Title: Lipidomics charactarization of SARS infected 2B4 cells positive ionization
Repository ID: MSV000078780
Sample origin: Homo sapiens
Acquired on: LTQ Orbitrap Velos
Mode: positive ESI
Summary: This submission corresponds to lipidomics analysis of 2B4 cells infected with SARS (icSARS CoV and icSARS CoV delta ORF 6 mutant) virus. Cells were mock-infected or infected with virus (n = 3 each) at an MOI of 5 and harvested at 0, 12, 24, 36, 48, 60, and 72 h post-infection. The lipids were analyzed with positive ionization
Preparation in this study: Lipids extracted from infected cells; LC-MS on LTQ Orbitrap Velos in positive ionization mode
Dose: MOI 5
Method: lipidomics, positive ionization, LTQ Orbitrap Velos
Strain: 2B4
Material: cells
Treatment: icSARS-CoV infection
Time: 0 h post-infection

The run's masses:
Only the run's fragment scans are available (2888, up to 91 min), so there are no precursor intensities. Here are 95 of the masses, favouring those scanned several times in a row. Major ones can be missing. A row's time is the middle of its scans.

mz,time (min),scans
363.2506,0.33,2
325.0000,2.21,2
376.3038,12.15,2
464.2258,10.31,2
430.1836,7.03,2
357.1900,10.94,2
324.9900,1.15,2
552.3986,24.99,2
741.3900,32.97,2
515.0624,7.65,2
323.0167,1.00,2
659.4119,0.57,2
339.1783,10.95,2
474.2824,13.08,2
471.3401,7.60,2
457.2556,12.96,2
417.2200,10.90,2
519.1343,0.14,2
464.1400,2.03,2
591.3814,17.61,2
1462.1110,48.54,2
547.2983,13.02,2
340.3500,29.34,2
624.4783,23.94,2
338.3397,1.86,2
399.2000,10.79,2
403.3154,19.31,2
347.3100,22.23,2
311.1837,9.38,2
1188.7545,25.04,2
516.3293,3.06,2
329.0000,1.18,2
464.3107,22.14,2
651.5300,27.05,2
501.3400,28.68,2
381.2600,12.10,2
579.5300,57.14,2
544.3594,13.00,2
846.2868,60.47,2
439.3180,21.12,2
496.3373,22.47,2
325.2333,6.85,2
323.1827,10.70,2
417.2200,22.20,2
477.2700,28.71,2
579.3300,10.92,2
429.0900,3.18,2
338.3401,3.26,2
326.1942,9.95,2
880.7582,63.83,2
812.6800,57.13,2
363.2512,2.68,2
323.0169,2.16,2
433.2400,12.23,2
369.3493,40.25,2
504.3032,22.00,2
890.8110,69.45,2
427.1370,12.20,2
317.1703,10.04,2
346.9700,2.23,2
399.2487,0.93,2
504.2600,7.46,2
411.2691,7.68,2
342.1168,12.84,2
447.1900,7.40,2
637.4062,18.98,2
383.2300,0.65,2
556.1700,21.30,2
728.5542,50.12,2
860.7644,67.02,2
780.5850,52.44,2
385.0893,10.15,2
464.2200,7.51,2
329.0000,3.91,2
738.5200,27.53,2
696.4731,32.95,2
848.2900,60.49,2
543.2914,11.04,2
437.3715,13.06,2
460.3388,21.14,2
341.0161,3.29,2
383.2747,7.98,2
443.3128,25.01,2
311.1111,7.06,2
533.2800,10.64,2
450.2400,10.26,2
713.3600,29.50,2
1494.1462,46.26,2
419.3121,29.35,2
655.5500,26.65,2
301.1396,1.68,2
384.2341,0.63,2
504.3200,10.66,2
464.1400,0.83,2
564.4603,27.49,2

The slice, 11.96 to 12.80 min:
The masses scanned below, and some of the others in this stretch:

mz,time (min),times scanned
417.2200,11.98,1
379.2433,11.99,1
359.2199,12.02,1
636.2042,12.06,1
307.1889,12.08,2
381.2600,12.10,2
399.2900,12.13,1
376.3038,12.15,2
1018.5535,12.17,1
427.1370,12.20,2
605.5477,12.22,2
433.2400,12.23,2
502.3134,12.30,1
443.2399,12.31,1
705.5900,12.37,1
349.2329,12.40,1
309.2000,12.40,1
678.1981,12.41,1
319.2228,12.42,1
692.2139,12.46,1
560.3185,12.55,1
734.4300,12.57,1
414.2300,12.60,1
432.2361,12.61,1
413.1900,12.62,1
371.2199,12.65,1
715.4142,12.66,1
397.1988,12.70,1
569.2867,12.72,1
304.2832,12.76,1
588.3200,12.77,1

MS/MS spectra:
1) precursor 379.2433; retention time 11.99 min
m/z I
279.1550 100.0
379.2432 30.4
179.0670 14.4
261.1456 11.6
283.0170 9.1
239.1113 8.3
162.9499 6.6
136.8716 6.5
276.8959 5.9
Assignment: Tentative composition C20H36NaO5+.
Peak formulas, by exact mass: m/z 379.2432 C20H36NaO5+ precursor | m/z 279.1550 C14H24NaO4+ | m/z 261.1456 C14H22NaO3+ | m/z 179.0670 C8H12NaO3+

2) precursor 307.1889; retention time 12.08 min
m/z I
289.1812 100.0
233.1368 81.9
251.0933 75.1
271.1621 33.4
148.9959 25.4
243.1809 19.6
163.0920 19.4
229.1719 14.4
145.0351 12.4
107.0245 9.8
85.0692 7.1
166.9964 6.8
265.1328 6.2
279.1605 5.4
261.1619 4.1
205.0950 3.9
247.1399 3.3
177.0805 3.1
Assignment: Composition C18H27O4+; not identified further. This scan alone may not settle the call. Much of the strong signal is not assigned to this ion.

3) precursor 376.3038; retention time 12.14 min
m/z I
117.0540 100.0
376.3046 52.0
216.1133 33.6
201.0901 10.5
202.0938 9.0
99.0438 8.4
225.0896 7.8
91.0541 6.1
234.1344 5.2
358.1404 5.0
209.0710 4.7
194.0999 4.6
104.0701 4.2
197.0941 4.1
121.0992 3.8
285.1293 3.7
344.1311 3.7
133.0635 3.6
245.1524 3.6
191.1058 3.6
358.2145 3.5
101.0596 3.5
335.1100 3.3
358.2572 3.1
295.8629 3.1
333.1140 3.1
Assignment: Fragments with one fitting formula: 117.0540 C5H9O3+, 99.0438 C5H7O2+, 91.0541 C7H7+.

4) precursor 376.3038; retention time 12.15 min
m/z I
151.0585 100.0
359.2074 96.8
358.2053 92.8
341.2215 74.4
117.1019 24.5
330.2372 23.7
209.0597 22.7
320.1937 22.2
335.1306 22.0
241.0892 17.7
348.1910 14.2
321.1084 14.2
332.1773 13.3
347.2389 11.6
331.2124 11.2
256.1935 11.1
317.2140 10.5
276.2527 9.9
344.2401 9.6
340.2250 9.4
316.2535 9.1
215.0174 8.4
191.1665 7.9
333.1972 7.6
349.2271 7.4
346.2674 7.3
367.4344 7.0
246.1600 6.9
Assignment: Tentative composition C20H42NO5+. Much of the strong signal is not assigned to this ion.

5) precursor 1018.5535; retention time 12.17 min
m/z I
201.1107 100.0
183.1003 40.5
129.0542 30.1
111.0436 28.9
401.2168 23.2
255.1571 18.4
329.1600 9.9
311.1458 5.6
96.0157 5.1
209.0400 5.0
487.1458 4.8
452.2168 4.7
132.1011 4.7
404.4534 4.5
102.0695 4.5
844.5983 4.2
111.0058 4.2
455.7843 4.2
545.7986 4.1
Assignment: Composition C50H84NO20+; not identified further.
Peak formulas, by exact mass: m/z 401.2168 C23H31NO5+• | m/z 255.1571 C14H23O4+ | m/z 201.1107 C10H17O4+ | m/z 183.1003 C10H15O3+ | m/z 129.0542 C6H9O3+ | m/z 111.0436 C6H7O2+

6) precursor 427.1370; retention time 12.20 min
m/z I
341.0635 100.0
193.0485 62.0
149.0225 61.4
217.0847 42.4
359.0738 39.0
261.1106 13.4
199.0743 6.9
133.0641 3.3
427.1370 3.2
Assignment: C23H23O8+; most likely C23H22O8 as [M+H]+. No structure assigned.
Peak formulas, by exact mass: m/z 427.1370 C23H23O8+ precursor | m/z 359.0738 C18H15O8+ | m/z 341.0635 C18H13O7+ | m/z 261.1106 C15H17O4+ | m/z 217.0847 C13H13O3+ | m/z 199.0743 C13H11O2+ | m/z 193.0485 C10H9O4+ | m/z 149.0225 C8H5O3+

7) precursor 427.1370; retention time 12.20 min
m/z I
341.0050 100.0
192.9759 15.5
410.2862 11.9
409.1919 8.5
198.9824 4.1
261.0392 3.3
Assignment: Tentative composition C23H23O8+. This scan alone may not settle the call. Much of the strong signal is not assigned to this ion.

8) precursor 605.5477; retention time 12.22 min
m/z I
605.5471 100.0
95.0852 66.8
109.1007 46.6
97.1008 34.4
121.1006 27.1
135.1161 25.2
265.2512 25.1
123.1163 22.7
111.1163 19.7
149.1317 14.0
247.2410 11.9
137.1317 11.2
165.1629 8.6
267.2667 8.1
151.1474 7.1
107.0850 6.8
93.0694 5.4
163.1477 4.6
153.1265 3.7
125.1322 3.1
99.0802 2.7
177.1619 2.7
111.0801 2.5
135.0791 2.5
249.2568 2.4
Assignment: Composition C39H73O4+; not identified further.
Peak formulas, by exact mass: m/z 605.5471 C39H73O4+ precursor | m/z 267.2667 C18H35O+ | m/z 265.2512 C18H33O+ | m/z 247.2410 C18H31+ | m/z 165.1629 C12H21+ | m/z 163.1477 C12H19+ | m/z 153.1265 C10H17O+ | m/z 151.1474 C11H19+ | m/z 149.1317 C11H17+ | m/z 137.1317 C10H17+ | m/z 135.1161 C10H15+ | m/z 125.1322 C9H17+ | m/z 123.1163 C9H15+ | m/z 121.1006 C9H13+ | m/z 111.1163 C8H15+ | m/z 109.1007 C8H13+ | m/z 107.0850 C8H11+ | m/z 99.0802 C6H11O+ | m/z 97.1008 C7H13+ | m/z 95.0852 C7H11+ | m/z 93.0694 C7H9+

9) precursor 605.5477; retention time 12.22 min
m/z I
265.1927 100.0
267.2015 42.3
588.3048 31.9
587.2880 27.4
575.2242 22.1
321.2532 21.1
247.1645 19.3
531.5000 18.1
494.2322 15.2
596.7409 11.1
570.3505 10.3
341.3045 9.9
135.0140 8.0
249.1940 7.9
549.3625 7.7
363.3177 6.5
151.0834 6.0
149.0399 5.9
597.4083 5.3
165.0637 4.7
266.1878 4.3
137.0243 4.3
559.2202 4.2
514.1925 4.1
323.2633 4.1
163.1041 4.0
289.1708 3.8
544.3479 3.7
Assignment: Tentative composition C39H73O4+. This scan alone may not settle the call.

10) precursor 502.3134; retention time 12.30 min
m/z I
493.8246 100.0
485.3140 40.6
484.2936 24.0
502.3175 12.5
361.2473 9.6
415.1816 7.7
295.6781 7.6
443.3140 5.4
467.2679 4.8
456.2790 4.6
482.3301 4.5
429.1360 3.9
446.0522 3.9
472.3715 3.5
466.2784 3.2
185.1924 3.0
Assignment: Tentative composition C29H44NO6+. This scan alone may not settle the call. Much of the strong signal is not assigned to this ion.

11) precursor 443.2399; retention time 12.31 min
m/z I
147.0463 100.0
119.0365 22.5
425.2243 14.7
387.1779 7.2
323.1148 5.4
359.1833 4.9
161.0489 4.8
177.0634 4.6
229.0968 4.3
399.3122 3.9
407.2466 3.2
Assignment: Tentative composition C26H35O6+. Much of the strong signal is not assigned to this ion.

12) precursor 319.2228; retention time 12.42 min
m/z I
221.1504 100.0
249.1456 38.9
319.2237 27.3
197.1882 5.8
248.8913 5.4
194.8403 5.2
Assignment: C18H32NaO3+; most likely C18H32O3 as [M+Na]+. No structure assigned.
Peak formulas, by exact mass: m/z 319.2237 C18H32NaO3+ precursor | m/z 249.1456 C13H22NaO3+ | m/z 221.1504 C12H22NaO2+ | m/z 197.1882 C13H25O+

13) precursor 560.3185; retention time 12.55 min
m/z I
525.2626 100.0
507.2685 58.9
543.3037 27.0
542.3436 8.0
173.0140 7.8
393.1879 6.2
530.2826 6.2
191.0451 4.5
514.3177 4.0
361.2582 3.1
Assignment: Tentative composition C31H46NO8+. This scan alone may not settle the call. Much of the strong signal is not assigned to this ion.

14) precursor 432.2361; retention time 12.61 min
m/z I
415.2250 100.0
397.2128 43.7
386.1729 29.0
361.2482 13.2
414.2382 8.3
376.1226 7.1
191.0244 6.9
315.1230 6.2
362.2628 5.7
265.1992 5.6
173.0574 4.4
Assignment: Tentative composition C24H34NO6+. This scan alone may not settle the call. Much of the strong signal is not assigned to this ion.

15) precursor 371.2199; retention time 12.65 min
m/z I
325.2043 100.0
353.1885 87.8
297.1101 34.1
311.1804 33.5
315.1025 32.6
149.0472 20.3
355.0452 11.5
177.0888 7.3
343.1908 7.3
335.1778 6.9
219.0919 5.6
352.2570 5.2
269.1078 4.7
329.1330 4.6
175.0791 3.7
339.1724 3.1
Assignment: Tentative composition C23H31O4+. This scan alone may not settle the call. Much of the strong signal is not assigned to this ion.

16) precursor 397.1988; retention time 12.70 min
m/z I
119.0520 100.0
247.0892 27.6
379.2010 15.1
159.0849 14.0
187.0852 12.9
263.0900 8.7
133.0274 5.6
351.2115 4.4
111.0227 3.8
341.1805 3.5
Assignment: Tentative composition C24H29O5+. This scan alone may not settle the call. Much of the strong signal is not assigned to this ion.

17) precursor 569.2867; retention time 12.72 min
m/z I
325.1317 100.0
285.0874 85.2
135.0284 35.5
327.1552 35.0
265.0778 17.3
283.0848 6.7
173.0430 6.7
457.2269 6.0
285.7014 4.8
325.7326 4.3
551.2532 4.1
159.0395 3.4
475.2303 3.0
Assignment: Tentative composition C36H41O6+. This scan alone may not settle the call. Much of the strong signal is not assigned to this ion.

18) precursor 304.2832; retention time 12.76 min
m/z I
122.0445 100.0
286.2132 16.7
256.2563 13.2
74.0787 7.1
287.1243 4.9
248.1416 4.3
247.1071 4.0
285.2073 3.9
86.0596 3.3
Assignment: Tentative composition C17H38NO3+. This scan alone may not settle the call. Much of the strong signal is not assigned to this ion.

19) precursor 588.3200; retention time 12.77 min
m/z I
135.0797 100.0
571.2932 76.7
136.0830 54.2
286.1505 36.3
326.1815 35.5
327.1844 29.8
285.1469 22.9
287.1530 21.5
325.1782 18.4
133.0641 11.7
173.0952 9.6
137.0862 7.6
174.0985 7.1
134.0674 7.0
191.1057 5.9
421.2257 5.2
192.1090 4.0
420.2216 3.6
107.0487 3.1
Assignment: Mass differences fit NH3 to 571.2932. Fragments with one fitting formula: 135.0797 C9H11O+.

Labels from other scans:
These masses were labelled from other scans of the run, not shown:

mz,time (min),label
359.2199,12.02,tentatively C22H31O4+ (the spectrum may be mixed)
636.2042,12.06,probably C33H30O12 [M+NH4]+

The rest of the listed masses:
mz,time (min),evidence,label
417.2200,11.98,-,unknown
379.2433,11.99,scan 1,tentatively C20H36NaO5+
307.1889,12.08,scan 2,probably C18H27O4+ (the spectrum may be mixed)
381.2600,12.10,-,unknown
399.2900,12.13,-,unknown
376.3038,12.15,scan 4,tentatively C20H42NO5+ (the spectrum may be mixed)
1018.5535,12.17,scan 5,C50H84NO20+
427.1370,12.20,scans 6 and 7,probably C23H22O8 [M+H]+
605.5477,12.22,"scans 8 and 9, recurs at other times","C39H73O4+ (perhaps background, or a peak's tail)"
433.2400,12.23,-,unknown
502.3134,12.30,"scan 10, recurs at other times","tentatively C29H44NO6+ (the spectrum may be mixed) (perhaps background, or a peak's tail)"
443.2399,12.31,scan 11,tentatively C26H35O6+ (the spectrum may be mixed)
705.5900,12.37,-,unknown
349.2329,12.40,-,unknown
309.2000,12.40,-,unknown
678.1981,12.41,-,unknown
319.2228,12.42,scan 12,probably C18H32O3 [M+Na]+
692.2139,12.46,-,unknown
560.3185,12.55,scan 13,tentatively C31H46NO8+ (the spectrum may be mixed)
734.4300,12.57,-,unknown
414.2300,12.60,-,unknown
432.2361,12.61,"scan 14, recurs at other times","tentatively C24H34NO6+ (the spectrum may be mixed) (perhaps background, or a peak's tail)"
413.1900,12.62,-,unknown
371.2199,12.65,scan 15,tentatively C23H31O4+ (the spectrum may be mixed)
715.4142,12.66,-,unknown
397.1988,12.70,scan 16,tentatively C24H29O5+ (the spectrum may be mixed)
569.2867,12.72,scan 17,tentatively C36H41O6+ (the spectrum may be mixed)
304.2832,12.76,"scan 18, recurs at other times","tentatively C17H38NO3+ (the spectrum may be mixed) (perhaps background, or a peak's tail)"
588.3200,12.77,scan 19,unknown